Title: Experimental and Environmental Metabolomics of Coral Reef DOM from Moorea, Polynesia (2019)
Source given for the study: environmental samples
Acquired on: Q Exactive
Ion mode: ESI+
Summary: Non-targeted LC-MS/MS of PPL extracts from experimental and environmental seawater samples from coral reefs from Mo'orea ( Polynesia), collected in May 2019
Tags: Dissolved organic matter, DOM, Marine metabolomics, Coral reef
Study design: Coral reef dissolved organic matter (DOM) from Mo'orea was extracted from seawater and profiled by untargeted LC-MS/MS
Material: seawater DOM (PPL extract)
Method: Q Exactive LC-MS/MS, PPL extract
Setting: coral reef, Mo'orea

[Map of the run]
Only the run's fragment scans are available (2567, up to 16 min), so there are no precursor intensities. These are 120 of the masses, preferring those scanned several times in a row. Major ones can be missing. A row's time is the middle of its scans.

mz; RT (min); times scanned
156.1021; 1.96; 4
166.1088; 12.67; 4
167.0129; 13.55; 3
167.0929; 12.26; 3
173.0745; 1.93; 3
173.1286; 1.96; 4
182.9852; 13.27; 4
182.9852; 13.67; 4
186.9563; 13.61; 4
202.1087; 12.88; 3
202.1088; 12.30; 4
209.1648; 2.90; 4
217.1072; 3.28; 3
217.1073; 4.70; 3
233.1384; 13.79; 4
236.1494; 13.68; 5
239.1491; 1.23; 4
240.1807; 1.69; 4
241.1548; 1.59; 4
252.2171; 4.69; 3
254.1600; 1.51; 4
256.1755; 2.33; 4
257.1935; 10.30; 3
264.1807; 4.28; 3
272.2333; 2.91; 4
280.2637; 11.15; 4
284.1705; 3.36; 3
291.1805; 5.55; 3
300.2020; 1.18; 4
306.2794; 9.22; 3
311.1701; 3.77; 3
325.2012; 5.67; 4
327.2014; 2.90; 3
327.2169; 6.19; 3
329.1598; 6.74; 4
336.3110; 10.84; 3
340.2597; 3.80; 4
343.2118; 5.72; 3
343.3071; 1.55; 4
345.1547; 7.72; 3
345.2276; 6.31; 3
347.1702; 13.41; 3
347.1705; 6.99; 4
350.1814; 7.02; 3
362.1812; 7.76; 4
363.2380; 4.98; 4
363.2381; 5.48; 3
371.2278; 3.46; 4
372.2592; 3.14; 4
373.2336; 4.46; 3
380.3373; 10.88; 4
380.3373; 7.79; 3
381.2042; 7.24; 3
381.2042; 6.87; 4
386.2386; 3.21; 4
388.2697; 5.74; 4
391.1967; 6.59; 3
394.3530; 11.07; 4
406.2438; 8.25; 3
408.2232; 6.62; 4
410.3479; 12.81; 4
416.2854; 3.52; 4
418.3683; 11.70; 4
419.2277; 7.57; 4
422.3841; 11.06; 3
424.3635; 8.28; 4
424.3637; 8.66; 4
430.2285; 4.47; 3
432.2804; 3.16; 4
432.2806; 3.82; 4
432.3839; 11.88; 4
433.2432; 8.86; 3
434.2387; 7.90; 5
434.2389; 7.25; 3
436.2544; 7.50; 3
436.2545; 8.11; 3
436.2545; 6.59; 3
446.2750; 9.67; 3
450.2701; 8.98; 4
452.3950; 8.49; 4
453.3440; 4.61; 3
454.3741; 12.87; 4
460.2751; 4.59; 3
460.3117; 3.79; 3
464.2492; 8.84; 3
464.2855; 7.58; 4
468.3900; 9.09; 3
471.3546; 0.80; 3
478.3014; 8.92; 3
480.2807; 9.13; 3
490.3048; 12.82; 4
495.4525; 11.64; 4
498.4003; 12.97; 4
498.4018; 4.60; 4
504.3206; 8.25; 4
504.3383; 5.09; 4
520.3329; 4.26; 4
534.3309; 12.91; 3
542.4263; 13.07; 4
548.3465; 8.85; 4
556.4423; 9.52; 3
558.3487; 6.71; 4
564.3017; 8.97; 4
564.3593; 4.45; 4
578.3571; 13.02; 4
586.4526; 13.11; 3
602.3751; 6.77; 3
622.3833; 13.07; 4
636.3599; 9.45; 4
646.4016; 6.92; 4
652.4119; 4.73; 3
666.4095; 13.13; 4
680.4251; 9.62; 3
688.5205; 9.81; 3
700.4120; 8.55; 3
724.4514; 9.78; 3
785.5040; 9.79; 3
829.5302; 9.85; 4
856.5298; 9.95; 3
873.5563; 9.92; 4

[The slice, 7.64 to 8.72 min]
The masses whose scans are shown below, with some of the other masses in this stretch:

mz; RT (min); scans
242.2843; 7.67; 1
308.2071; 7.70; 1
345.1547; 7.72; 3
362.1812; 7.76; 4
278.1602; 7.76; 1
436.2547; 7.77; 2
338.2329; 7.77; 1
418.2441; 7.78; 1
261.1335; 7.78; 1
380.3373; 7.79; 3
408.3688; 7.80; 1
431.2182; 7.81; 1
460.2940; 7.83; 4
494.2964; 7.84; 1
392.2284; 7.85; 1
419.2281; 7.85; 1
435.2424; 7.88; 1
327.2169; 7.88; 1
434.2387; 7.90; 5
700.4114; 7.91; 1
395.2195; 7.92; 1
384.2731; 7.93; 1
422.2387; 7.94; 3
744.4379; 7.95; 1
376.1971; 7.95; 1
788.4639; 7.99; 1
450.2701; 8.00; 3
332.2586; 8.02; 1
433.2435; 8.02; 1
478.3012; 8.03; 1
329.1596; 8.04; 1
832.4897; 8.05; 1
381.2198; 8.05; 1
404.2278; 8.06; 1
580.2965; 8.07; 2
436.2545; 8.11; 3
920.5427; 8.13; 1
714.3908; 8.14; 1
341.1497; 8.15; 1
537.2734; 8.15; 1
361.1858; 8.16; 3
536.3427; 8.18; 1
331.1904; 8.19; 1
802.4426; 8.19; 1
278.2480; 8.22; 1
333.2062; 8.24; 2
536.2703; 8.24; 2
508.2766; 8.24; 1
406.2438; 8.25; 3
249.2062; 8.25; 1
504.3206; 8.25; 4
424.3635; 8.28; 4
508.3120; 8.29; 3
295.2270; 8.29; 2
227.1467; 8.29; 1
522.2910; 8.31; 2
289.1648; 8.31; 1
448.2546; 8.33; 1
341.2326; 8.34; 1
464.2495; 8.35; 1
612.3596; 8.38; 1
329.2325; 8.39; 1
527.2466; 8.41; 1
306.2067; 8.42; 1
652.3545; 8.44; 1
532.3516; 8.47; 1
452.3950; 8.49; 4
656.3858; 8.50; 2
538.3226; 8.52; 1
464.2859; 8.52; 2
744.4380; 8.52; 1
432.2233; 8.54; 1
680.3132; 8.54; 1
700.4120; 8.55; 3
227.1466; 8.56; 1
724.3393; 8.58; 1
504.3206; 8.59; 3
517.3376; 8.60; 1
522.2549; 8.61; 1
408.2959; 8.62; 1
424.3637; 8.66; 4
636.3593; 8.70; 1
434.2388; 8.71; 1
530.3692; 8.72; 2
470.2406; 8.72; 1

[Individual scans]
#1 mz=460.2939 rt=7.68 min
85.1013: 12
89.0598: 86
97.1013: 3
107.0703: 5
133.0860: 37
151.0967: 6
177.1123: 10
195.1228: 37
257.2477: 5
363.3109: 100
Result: [M+NH4]+ of C20H42O8S; probably CCCCCCCCCCCCOCCOCCOCCOCCOS(=O)(=O)O or a near isomer. Class: Organic sulfuric acids and derivatives.
Peak assignments: 85.1013 C6H13+ | 89.0598 C4H9O2+ | 107.0703 C4H11O3+ | 151.0967 C6H15O4+ | 177.1123 C8H17O4+ | 195.1228 C8H19O5+ | 257.2477 C16H33O2+ | 363.3109 C20H43O5+ (loss of H3NO3S)

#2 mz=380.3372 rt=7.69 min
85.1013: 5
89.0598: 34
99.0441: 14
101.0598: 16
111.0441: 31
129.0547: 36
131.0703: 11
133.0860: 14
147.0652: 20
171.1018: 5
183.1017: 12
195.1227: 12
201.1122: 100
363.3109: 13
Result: Tentative composition C20H46NO5+. Class: Organooxygen compounds.
Peak assignments: 85.1013 C6H13+ | 99.0441 C5H7O2+ | 101.0598 C5H9O2+ | 111.0441 C6H7O2+ | 129.0547 C6H9O3+ | 131.0703 C6H11O3+ | 147.0652 C6H11O4+ | 171.1018 C9H15O3+ | 195.1227 C8H19O5+ (loss of C12H27N) | 363.3109 C20H43O5+ (loss of NH3)

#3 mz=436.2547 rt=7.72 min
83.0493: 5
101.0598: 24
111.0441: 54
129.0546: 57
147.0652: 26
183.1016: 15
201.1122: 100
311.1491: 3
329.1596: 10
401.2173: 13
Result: [M+NH4]+ of C20H34O9; best candidate, uncertain: (AA-BD)2 linear, O=C(O)CCCCC(=O)OCCCCOC(=O)CCCCC(=O)OCCCCO. Class: Hydroxy acids and derivatives.
Candidates for C20H34O9 [M+NH4]+, with the chance of each: (AA-BD)2 linear, O=C(O)CCCCC(=O)OCCCCOC(=O)CCCCC(=O)OCCCCO, p=0.63 | not listed, p=0.37
Peak assignments: 83.0493 C5H7O+ | 101.0598 C5H9O2+ | 111.0441 C6H7O2+ | 129.0546 C6H9O3+ | 147.0652 C6H11O4+ | 183.1016 C10H15O3+ | 201.1122 C10H17O4+ | 401.2173 C20H33O8+ (loss of H2O + NH3)

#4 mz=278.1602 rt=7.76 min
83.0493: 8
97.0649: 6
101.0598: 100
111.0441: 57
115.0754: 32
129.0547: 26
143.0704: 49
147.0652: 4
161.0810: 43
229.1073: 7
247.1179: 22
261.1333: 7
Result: Ion formula C12H24NO6+; adduct and structure open. Class: Fatty Acyls.
Peak assignments: 83.0493 C5H7O+ (loss of C7H17NO5) | 97.0649 C6H9O+ (loss of C6H15NO5) | 101.0598 C5H9O2+ (loss of C7H15NO4) | 111.0441 C6H7O2+ | 115.0754 C6H11O2+ (loss of C6H13NO4) | 129.0547 C6H9O3+ (loss of C6H15NO3) | 143.0704 C7H11O3+ (loss of C5H13NO3) | 147.0652 C6H11O4+ (loss of C6H13NO2) | 161.0810 C7H13O4+ (loss of C5H11NO2) | 229.1073 C11H17O5+ | 247.1179 C11H19O6+ (loss of CH5N) | 261.1333 C12H21O6+ (loss of NH3)

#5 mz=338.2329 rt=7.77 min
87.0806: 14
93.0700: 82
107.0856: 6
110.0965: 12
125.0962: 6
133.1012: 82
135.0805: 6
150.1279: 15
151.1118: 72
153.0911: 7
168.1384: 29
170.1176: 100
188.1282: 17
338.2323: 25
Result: Ion formula C19H32NO4+; adduct and structure open.
Peak assignments: 87.0806 C5H11O+ | 93.0700 C7H9+ | 107.0856 C8H11+ | 110.0965 C7H12N+ | 125.0962 C8H13O+ | 135.0805 C9H11O+ | 150.1279 C10H16N+ (loss of C9H16O4) | 151.1118 C10H15O+ (loss of C9H17NO3) | 153.0911 C9H13O2+ (loss of C10H19NO2) | 168.1384 C10H18NO+ (loss of C9H14O3) | 170.1176 C9H16NO2+ (loss of C10H16O2) | 188.1282 C9H18NO3+ (loss of C10H14O) | 338.2323 C19H32NO4+ precursor

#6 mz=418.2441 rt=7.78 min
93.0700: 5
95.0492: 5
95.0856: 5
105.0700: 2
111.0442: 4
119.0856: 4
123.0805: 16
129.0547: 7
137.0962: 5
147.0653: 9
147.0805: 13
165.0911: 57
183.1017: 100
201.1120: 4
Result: Likely formula C20H32O8 ([M+NH4]+, ion C20H36NO8+).
Peak assignments: 93.0700 C7H9+ | 95.0492 C6H7O+ | 95.0856 C7H11+ | 123.0805 C8H11O+ | 129.0547 C6H9O3+ | 137.0962 C9H13O+ | 147.0653 C6H11O4+ | 147.0805 C10H11O+ | 165.0911 C10H13O2+ | 183.1017 C10H15O3+

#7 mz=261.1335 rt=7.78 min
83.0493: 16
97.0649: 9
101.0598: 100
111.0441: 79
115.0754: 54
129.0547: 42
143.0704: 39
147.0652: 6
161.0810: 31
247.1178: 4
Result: Likely formula C12H20O6 ([M+H]+, ion C12H21O6+).
Peak assignments: 83.0493 C5H7O+ (loss of C7H14O5) | 97.0649 C6H9O+ (loss of C6H12O5) | 101.0598 C5H9O2+ (loss of C7H12O4) | 111.0441 C6H7O2+ (loss of C6H14O4) | 115.0754 C6H11O2+ (loss of C6H10O4) | 129.0547 C6H9O3+ (loss of C6H12O3) | 143.0704 C7H11O3+ (loss of C5H10O3) | 147.0652 C6H11O4+ (loss of C6H10O2) | 161.0810 C7H13O4+ (loss of C5H8O2)

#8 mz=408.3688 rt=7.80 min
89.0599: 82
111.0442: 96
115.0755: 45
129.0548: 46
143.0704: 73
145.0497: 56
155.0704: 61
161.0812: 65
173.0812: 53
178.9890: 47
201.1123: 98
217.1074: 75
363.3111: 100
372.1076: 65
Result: Tentative composition C22H50NO5+. The call may need more than this one scan.
Candidates for C22H46O5 [M+NH4]+, with the chance of each: 2-[2-[2-(2-tetradecoxyethoxy)ethoxy]ethoxy]ethanol, CCCCCCCCCCCCCCOCCOCCOCCOCCO, p=0.15 | not listed, p=0.85
Peak assignments: 111.0442 C6H7O2+ | 115.0755 C6H11O2+ | 129.0548 C6H9O3+ | 143.0704 C7H11O3+ | 161.0812 C7H13O4+ | 363.3111 C20H43O5+ (loss of C2H7N)

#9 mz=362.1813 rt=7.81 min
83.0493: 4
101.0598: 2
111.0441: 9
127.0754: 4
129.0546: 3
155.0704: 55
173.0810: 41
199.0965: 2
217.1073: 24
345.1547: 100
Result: Likely formula C16H24O8 ([M+NH4]+, ion C16H28NO8+). Class: Carboxylic acids and derivatives.
Candidates for C16H24O8 [M+NH4]+, with the chance of each: 1,4,11,14-tetraoxacycloicosane-5,10,15,20-tetrone, O=C1CCCCC(=O)OCCOC(=O)CCCCC(=O)OCCO1, p=0.44 | 1,6,11,16-tetraoxacycloicosane-2,5,12,15-tetrone, O=C1CCC(=O)OCCCCOC(=O)CCC(=O)OCCCCO1, p=0.03 | not listed, p=0.53
Peak assignments: 83.0493 C5H7O+ | 111.0441 C6H7O2+ | 155.0704 C8H11O3+ | 173.0810 C8H13O4+ (loss of C8H15NO4) | 217.1073 C10H17O5+ (loss of C6H11NO3) | 345.1547 C16H25O8+ (loss of NH3)

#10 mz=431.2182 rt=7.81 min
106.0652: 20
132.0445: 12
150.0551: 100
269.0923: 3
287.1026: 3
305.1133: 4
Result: Likely formula C23H30N2O6 ([M+H]+, ion C23H31N2O6+). Class: Benzene and substituted derivatives.
Candidates for C23H30N2O6 [M+H]+, with the chance of each: O=C(Nc1ccc(Cc2ccc(NC(=O)OCCCCO)cc2)cc1)OCCCCO, p=0.11 | CC(C)(CO)OC(=O)Nc1ccc(Cc2ccc(NC(=O)OC(C)(C)CO)cc2)cc1 (in silico), p=0.03 | not listed, p=0.86
Peak assignments: 106.0652 C7H8N+ | 132.0445 C8H6NO+ | 150.0551 C8H8NO2+ | 305.1133 C15H17N2O5+ (loss of C8H14O)

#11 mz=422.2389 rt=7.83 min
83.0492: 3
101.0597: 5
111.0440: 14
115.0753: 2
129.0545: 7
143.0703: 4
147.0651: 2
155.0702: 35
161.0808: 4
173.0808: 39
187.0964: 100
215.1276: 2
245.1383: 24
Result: Likely formula C19H32O9 ([M+NH4]+, ion C19H36NO9+).
Peak assignments: 101.0597 C5H9O2+ | 111.0440 C6H7O2+ | 129.0545 C6H9O3+ | 143.0703 C7H11O3+ | 155.0702 C8H11O3+ | 173.0808 C8H13O4+ | 187.0964 C9H15O4+ | 245.1383 C12H21O5+ (loss of C7H15NO4)

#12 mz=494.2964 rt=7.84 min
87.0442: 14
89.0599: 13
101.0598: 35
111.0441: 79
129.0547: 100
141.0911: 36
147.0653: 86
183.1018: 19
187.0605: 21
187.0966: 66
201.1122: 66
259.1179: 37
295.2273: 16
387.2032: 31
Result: Likely formula C23H40O10 ([M+NH4]+, ion C23H44NO10+).
Peak assignments: 87.0442 C4H7O2+ | 89.0599 C4H9O2+ | 101.0598 C5H9O2+ | 111.0441 C6H7O2+ | 129.0547 C6H9O3+ | 141.0911 C8H13O2+ | 147.0653 C6H11O4+ | 183.1018 C10H15O3+ | 187.0605 C8H11O5+ | 187.0966 C9H15O4+ | 201.1122 C10H17O4+ | 259.1179 C12H19O6+ | 295.2273 C18H31O3+ (loss of C5H13NO7)

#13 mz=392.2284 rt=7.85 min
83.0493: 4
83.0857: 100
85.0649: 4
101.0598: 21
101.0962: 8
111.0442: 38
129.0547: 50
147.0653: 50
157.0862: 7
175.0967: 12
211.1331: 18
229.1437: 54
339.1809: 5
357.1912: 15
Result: Likely formula C18H30O8 ([M+NH4]+, ion C18H34NO8+).
Candidates for C18H30O8 [M+NH4]+, with the chance of each: 6-[6-(5-carboxypentanoyloxy)hexoxy]-6-oxohexanoic acid, O=C(O)CCCCC(=O)OCCCCCCOC(=O)CCCCC(=O)O, p=0.16 | 6-[4-(5-carboxypentanoyloxy)hexoxy]-6-oxohexanoic acid, CCC(CCCOC(=O)CCCCC(=O)O)OC(=O)CCCCC(=O)O, p=0.04 | CC(CCCOC(=O)CCCCC(=O)O)COC(=O)CCCCC(=O)O, p=0.04 | 6-[5-(5-carboxypentanoyloxy)hexoxy]-6-oxohexanoic acid, CC(CCCCOC(=O)CCCCC(=O)O)OC(=O)CCCCC(=O)O, p=0.04 | CC(CCOC(=O)CCCCC(=O)O)CCOC(=O)CCCCC(=O)O, p=0.03 | not listed, p=0.69
Peak assignments: 83.0493 C5H7O+ | 83.0857 C6H11+ | 85.0649 C5H9O+ | 101.0598 C5H9O2+ | 101.0962 C6H13O+ | 111.0442 C6H7O2+ | 129.0547 C6H9O3+ | 147.0653 C6H11O4+ | 157.0862 C8H13O3+ | 175.0967 C8H15O4+ | 211.1331 C12H19O3+ (loss of C6H15NO5) | 229.1437 C12H21O4+ (loss of C6H13NO4) | 339.1809 C18H27O6+ (loss of 2 H2O + NH3) | 357.1912 C18H29O7+ (loss of H2O + NH3)

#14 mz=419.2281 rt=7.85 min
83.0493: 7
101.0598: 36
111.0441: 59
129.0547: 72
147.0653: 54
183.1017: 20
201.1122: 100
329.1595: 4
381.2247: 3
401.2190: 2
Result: Comes out with scan 3, and together they fit one molecule, C20H34O9, as [M+NH4]+ there and [M+H]+ here. [M+H]+ of C20H34O9. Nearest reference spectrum (AA-BD)2 linear, O(CCCCOC(=O)CCCCC(=O)OCCCCO)C(=O)CCCCC(=O)O; the fit is partial, so an isomer is as likely.
Peak assignments: 83.0493 C5H7O+ | 101.0598 C5H9O2+ | 111.0441 C6H7O2+ | 129.0547 C6H9O3+ | 147.0653 C6H11O4+ | 183.1017 C10H15O3+ | 201.1122 C10H17O4+ | 329.1595 C16H25O7+ (loss of C4H10O2)

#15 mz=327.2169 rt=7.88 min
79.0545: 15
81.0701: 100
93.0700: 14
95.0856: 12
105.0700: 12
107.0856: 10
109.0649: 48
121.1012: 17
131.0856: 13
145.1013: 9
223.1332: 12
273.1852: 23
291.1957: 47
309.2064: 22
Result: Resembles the [M+H-H2O]+ spectrum of FA 18:2;O3 (m/z 311.2217); the precursor differs by +O. (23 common, 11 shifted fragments) Ion formula C18H31O5+. The formula is firmer than the structure.
Peak assignments: 79.0545 C6H7+ | 81.0701 C6H9+ | 93.0700 C7H9+ | 95.0856 C7H11+ | 105.0700 C8H9+ | 107.0856 C8H11+ | 109.0649 C7H9O+ | 121.1012 C9H13+ | 131.0856 C10H11+ | 145.1013 C11H13+ | 273.1852 C18H25O2+ (loss of 3 H2O) | 291.1957 C18H27O3+ (loss of 2 H2O) | 309.2064 C18H29O4+ (loss of H2O)

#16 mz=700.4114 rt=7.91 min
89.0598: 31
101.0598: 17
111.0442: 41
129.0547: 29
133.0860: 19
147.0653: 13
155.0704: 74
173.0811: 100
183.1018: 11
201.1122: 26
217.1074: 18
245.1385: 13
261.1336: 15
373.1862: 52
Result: Tentative composition C32H62NO15+. The call may need more than this one scan.
Peak assignments: 89.0598 C4H9O2+ | 101.0598 C5H9O2+ | 111.0442 C6H7O2+ | 129.0547 C6H9O3+ | 147.0653 C6H11O4+ | 155.0704 C8H11O3+ | 173.0811 C8H13O4+ | 183.1018 C10H15O3+ | 201.1122 C10H17O4+ | 217.1074 C10H17O5+ | 245.1385 C12H21O5+ | 261.1336 C12H21O6+ | 373.1862 C18H29O8+

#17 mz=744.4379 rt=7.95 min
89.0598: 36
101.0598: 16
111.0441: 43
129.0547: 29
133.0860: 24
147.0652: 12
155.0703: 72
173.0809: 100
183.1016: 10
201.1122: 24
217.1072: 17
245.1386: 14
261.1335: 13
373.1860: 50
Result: Candidate ion formulas, none certain: C34H66NO16+ 0.84. If right, neutral C34H62O16, [M+NH4]+. If C34H66NO16+: fragment formulas: 373.1860 C18H29O8+, 261.1335 C12H21O6+, 245.1386 C12H21O5+, 217.1072 C10H17O5+, 201.1122 C10H17O4+, 183.1016 C10H15O3+, 173.0809 C8H13O4+, 155.0703 C8H11O3+, 147.0652 C6H11O4+, 129.0547 C6H9O3+, 111.0441 C6H7O2+, 101.0598 C5H9O2+, 89.0598 C4H9O2+.

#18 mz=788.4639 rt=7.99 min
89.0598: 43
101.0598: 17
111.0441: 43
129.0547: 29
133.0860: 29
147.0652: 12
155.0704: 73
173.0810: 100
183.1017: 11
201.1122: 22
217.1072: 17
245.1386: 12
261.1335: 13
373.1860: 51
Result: Small ions: 173.0810 C8H13O4+, 155.0704 C8H11O3+, 147.0652 C6H11O4+, 129.0547 C6H9O3+, 111.0441 C6H7O2+, 101.0598 C5H9O2+, 89.0598 C4H9O2+.

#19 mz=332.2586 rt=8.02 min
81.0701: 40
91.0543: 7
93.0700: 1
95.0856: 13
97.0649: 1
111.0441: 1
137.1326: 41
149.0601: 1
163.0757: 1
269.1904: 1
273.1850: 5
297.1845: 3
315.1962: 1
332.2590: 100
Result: Ion formula C21H34NO2+; adduct and structure open.
Peak assignments: 81.0701 C6H9+ | 91.0543 C7H7+ | 95.0856 C7H11+ | 137.1326 C10H17+ (loss of C11H17NO2) | 273.1850 C18H25O2+ (loss of C3H9N) | 332.2590 C21H34NO2+ precursor

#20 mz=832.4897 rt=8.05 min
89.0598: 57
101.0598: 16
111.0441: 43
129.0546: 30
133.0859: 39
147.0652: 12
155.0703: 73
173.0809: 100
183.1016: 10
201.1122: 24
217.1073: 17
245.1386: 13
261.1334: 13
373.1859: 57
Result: Small ions: 173.0809 C8H13O4+, 155.0703 C8H11O3+, 147.0652 C6H11O4+, 129.0546 C6H9O3+, 111.0441 C6H7O2+, 101.0598 C5H9O2+, 89.0598 C4H9O2+.

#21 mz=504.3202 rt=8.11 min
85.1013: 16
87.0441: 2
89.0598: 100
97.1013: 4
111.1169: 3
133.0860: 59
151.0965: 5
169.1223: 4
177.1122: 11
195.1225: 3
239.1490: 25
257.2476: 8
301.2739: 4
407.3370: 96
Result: [M+NH4]+ of C22H46O9S; probably C12-alkyl-5-ethoxy-sulfate, CCCCCCCCCCCCOCCOCCOCCOCCOCCOS(=O)(=O)O or a near isomer. Class: Organic sulfuric acids and derivatives.
Peak assignments: 85.1013 C6H13+ | 89.0598 C4H9O2+ | 151.0965 C6H15O4+ | 169.1223 C10H17O2+ | 177.1122 C8H17O4+ | 239.1490 C10H23O6+ | 257.2476 C16H33O2+ | 407.3370 C22H47O6+ (loss of H3NO3S)

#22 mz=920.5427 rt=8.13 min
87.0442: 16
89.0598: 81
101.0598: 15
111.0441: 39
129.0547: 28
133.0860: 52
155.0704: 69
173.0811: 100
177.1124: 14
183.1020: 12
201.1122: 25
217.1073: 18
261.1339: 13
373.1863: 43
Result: Small ions: 173.0811 C8H13O4+, 155.0704 C8H11O3+, 129.0547 C6H9O3+, 111.0441 C6H7O2+, 101.0598 C5H9O2+, 89.0598 C4H9O2+, 87.0442 C4H7O2+.

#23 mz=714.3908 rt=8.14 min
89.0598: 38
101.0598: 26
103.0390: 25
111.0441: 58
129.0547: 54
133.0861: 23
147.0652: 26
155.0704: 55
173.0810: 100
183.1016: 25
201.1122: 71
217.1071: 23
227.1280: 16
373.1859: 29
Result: Candidate ion formulas, none certain: C32H60NO16+ 0.77. If right, neutral C32H56O16, [M+NH4]+. If C32H60NO16+: fragments: 373.1859 C18H29O8+, 227.1280 C12H19O4+, 217.1071 C10H17O5+, 201.1122 C10H17O4+, 183.1016 C10H15O3+, 173.0810 C8H13O4+, 155.0704 C8H11O3+, 147.0652 C6H11O4+, 129.0547 C6H9O3+, 111.0441 C6H7O2+, 103.0390 C4H7O3+, 101.0598 C5H9O2+, 89.0598 C4H9O2+.

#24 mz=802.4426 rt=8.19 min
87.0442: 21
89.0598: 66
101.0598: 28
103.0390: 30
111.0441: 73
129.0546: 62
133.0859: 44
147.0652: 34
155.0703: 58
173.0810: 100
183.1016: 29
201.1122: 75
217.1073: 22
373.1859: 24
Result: Small ions: 173.0810 C8H13O4+, 155.0703 C8H11O3+, 147.0652 C6H11O4+, 129.0546 C6H9O3+, 111.0441 C6H7O2+, 103.0390 C4H7O3+, 101.0598 C5H9O2+, 89.0598 C4H9O2+, 87.0442 C4H7O2+.

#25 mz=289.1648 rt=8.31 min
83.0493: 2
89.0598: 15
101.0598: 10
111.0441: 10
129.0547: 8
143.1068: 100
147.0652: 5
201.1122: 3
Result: Likely formula C14H24O6 ([M+H]+, ion C14H25O6+).
Peak assignments: 89.0598 C4H9O2+ | 101.0598 C5H9O2+ (loss of C9H16O4) | 111.0441 C6H7O2+ (loss of C8H18O4) | 129.0547 C6H9O3+ (loss of C8H16O3) | 143.1068 C8H15O2+ (loss of C6H10O4) | 147.0652 C6H11O4+ (loss of C8H14O2)

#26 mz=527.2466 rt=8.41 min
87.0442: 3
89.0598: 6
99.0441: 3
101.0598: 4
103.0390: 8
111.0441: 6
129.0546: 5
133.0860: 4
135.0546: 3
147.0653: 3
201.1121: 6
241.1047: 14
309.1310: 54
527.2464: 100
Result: Tentative composition C24H40NaO11+. Another ion of the same compound would help confirm this.
Peak assignments: 87.0442 C4H7O2+ | 89.0598 C4H9O2+ | 99.0441 C5H7O2+ | 101.0598 C5H9O2+ | 103.0390 C4H7O3+ | 111.0441 C6H7O2+ | 129.0546 C6H9O3+ | 147.0653 C6H11O4+ | 201.1121 C10H17O4+ | 241.1047 C10H18NaO5+ | 309.1310 C14H22NaO6+ | 527.2464 C24H40NaO11+ precursor

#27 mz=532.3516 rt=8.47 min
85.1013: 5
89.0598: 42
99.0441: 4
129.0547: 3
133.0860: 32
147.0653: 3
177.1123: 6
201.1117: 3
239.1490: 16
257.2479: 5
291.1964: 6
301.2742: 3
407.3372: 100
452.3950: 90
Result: Tentative composition C24H54NO9S+. The call may need more than this one scan.
Peak assignments: 85.1013 C6H13+ | 89.0598 C4H9O2+ | 177.1123 C8H17O4+ | 239.1490 C10H23O6+ | 257.2479 C16H33O2+ | 291.1964 C18H27O3+ | 407.3372 C22H47O6+ (loss of C2H7NO3S)

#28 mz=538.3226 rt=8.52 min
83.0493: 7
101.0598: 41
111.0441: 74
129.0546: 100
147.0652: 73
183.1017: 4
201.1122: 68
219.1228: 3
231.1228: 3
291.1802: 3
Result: Likely formula C25H44O11 ([M+NH4]+, ion C25H48NO11+).
Peak assignments: 83.0493 C5H7O+ | 101.0598 C5H9O2+ | 111.0441 C6H7O2+ | 129.0546 C6H9O3+ | 147.0652 C6H11O4+ | 183.1017 C10H15O3+ | 201.1122 C10H17O4+

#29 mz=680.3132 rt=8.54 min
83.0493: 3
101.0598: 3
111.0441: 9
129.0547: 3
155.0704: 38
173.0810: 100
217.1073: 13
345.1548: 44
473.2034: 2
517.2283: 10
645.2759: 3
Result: Likely formula C30H46O16 ([M+NH4]+, ion C30H50NO16+). Class: Carboxylic acids and derivatives.
Candidates for C30H46O16 [M+NH4]+, with the chance of each: O=C(O)CCCCC(=O)OCCOC(=O)CCCCC(=O)OCCOC(=O)CCCCC(=O)OCCOC(=O)CCCCC(=O)O (in silico), p=0.19 | not listed, p=0.81
Peak assignments: 111.0441 C6H7O2+ | 155.0704 C8H11O3+ | 173.0810 C8H13O4+ | 217.1073 C10H17O5+ | 345.1548 C16H25O8+ | 517.2283 C24H37O12+ (loss of C6H13NO4)

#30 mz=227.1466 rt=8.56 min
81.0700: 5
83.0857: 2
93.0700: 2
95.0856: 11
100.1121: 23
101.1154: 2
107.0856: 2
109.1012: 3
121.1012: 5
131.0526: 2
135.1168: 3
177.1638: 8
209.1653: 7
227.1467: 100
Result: Likely formula C13H22OS ([M+H]+, ion C13H23OS+). A better scan would help confirm this.
Peak assignments: 81.0700 C6H9+ (loss of C7H14OS) | 83.0857 C6H11+ (loss of C7H12OS) | 93.0700 C7H9+ (loss of C6H14OS) | 95.0856 C7H11+ (loss of C6H12OS) | 107.0856 C8H11+ (loss of C5H12OS) | 109.1012 C8H13+ (loss of C5H10OS) | 121.1012 C9H13+ (loss of C4H10OS) | 131.0526 C6H11OS+ (loss of C7H12) | 135.1168 C10H15+ (loss of C3H8OS) | 177.1638 C13H21+ (loss of H2OS) | 227.1467 C13H23OS+ precursor

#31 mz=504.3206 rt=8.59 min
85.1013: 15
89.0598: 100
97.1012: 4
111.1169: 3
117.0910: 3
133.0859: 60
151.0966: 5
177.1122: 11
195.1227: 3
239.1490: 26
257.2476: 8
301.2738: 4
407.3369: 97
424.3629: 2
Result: [M+NH4]+ of C22H46O9S; probably C12-alkyl-5-ethoxy-sulfate, CCCCCCCCCCCCOCCOCCOCCOCCOCCOS(=O)(=O)O or a near isomer. Class: Organic sulfuric acids and derivatives.
Peak assignments: 85.1013 C6H13+ | 89.0598 C4H9O2+ | 151.0966 C6H15O4+ | 177.1122 C8H17O4+ | 239.1490 C10H23O6+ | 257.2476 C16H33O2+ | 407.3369 C22H47O6+ (loss of H3NO3S)

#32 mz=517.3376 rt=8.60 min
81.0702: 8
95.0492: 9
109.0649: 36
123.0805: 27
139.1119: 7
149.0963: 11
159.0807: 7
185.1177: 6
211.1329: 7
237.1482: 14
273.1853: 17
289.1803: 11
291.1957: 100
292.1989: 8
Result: Small ions: 149.0963 C10H13O+, 139.1119 C9H15O+, 123.0805 C8H11O+, 109.0649 C7H9O+, 95.0492 C6H7O+, 81.0702 C6H9+.

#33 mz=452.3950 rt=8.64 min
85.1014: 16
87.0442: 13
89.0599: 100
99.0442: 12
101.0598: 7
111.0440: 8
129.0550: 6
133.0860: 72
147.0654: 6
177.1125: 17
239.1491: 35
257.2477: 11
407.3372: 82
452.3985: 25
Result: Tentatively CCCCCCCCCCCCCCOCCOCCOCCOCCOCCO or a related isomer (C24H50O6, [M+NH4]+). Class: Organooxygen compounds.
Peak assignments: 85.1014 C6H13+ | 87.0442 C4H7O2+ | 99.0442 C5H7O2+ | 101.0598 C5H9O2+ | 111.0440 C6H7O2+ | 129.0550 C6H9O3+ | 147.0654 C6H11O4+ | 239.1491 C10H23O6+ | 407.3372 C22H47O6+ (loss of C2H7N) | 452.3985 C24H54NO6+ precursor

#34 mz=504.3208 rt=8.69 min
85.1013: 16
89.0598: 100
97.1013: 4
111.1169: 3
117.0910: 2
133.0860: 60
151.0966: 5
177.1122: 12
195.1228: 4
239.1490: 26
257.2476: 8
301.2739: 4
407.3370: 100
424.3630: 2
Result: [M+NH4]+ of C22H46O9S; probably C12-alkyl-5-ethoxy-sulfate, CCCCCCCCCCCCOCCOCCOCCOCCOCCOS(=O)(=O)O or a near isomer. Class: Organic sulfuric acids and derivatives.
Peak assignments: 85.1013 C6H13+ | 89.0598 C4H9O2+ | 97.1013 C7H13+ | 151.0966 C6H15O4+ | 177.1122 C8H17O4+ | 239.1490 C10H23O6+ | 257.2476 C16H33O2+ | 407.3370 C22H47O6+ (loss of H3NO3S)

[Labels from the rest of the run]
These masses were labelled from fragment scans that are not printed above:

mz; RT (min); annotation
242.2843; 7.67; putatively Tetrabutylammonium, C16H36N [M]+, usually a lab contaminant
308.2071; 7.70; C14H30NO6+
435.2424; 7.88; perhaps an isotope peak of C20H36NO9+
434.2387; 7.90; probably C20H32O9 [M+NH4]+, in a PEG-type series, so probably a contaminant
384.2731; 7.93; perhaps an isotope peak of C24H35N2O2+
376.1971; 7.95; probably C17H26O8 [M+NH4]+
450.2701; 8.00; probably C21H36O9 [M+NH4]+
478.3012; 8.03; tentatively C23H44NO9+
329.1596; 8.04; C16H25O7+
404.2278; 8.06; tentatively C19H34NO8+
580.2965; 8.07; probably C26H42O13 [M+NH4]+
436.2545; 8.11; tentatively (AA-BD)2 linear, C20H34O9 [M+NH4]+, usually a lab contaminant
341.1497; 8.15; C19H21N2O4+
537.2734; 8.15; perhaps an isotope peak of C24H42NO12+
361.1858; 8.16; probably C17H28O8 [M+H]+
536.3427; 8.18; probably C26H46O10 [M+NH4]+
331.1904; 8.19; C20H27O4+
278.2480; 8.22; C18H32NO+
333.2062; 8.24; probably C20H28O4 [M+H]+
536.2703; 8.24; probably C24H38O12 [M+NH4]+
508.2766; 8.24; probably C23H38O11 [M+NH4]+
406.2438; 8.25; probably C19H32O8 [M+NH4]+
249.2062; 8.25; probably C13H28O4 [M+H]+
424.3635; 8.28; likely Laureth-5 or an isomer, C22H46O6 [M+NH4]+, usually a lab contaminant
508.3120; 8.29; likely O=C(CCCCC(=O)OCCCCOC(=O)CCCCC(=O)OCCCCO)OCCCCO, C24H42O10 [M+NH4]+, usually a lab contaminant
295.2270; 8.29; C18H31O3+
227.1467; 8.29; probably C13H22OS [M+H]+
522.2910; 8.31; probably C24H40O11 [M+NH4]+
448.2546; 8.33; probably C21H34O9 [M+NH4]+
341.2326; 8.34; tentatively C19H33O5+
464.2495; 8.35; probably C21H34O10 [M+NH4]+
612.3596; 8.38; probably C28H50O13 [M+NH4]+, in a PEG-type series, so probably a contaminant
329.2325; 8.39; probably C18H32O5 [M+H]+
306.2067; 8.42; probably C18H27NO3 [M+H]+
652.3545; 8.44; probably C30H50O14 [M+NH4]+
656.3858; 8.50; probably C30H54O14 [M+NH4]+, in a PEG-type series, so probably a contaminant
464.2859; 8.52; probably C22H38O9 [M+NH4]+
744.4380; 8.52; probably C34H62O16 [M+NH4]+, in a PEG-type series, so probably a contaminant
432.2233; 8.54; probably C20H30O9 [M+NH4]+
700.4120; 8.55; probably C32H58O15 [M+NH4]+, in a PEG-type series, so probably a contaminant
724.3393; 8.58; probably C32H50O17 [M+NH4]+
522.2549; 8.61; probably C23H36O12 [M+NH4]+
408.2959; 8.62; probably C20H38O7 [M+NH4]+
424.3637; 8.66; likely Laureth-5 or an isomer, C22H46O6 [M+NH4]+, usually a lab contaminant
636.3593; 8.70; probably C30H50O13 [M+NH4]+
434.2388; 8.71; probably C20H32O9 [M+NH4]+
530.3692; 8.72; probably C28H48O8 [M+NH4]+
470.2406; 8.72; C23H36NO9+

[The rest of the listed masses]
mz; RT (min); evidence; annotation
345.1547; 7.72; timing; probably [M+H]+ of the molecule that gives 362.1812 (C16H24O8)
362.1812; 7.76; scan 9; probably C16H24O8 [M+NH4]+
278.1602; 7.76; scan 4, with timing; probably [M+NH4]+ of the molecule that gives 261.1335 (C12H20O6)
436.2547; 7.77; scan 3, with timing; probably [M+NH4]+ of the molecule that gives 419.2281 (tentatively (AA-BD)2 linear or an isomer), usually a lab contaminant
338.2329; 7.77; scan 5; C19H32NO4+
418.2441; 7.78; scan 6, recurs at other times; probably C20H32O8 [M+NH4]+ (perhaps background, or a peak's tail)
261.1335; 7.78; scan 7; probably C12H20O6 [M+H]+
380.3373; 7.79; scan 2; tentatively C20H46NO5+, in a PEG-type series, so probably a contaminant
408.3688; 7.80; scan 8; tentatively C22H50NO5+
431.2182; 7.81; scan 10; probably C23H30N2O6 [M+H]+
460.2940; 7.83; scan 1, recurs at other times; likely CCCCCCCCCCCCOCCOCCOCCOCCOS(=O)(=O)O or an isomer, C20H42O8S [M+NH4]+, usually a lab contaminant (perhaps background, or a peak's tail)
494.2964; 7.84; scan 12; probably C23H40O10 [M+NH4]+
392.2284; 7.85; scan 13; probably C18H30O8 [M+NH4]+
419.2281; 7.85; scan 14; tentatively (AA-BD)2 linear or an isomer, C20H34O9 [M+H]+, usually a lab contaminant
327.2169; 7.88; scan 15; C18H31O5+
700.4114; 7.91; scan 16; tentatively C32H62NO15+
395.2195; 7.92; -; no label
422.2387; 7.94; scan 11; probably C19H32O9 [M+NH4]+
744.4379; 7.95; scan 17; no label
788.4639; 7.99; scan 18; no label
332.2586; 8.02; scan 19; C21H34NO2+
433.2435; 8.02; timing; probably [M+H]+ of the molecule that gives 450.2701 (C21H36O9)
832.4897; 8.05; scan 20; no label
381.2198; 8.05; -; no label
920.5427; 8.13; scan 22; no label
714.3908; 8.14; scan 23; no label
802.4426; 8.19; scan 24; no label
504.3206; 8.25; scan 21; likely C12-alkyl-5-ethoxy-sulfate or an isomer, C22H46O9S [M+NH4]+, usually a lab contaminant
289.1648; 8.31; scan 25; probably C14H24O6 [M+H]+
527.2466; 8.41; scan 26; tentatively C24H40NaO11+
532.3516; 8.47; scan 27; tentatively C24H54NO9S+
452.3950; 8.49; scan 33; tentatively CCCCCCCCCCCCCCOCCOCCOCCOCCOCCO or an isomer, C24H50O6 [M+NH4]+, usually a lab contaminant
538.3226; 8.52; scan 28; probably C25H44O11 [M+NH4]+
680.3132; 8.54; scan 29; probably C30H46O16 [M+NH4]+
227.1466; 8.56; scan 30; probably C13H22OS [M+H]+
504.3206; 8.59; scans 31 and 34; likely C12-alkyl-5-ethoxy-sulfate or an isomer, C22H46O9S [M+NH4]+, usually a lab contaminant
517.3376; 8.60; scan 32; no label

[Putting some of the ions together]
- At 7.76 min, 2 masses probably come from one molecule, C16H24O8: 362.1812 [M+NH4]+ and 345.1547 [M+H]+.
- At 7.78 min, 2 masses probably come from one molecule, C12H20O6: 261.1335 [M+H]+ and 278.1602 [M+NH4]+.
- At 7.85 min, 2 masses probably come from one molecule, tentatively (AA-BD)2 linear or an isomer (C20H34O9), usually a lab contaminant: 419.2281 [M+H]+ and 436.2547 [M+NH4]+.
- At 8.00 min, 2 masses probably come from one molecule, C21H36O9: 450.2701 [M+NH4]+ and 433.2435 [M+H]+.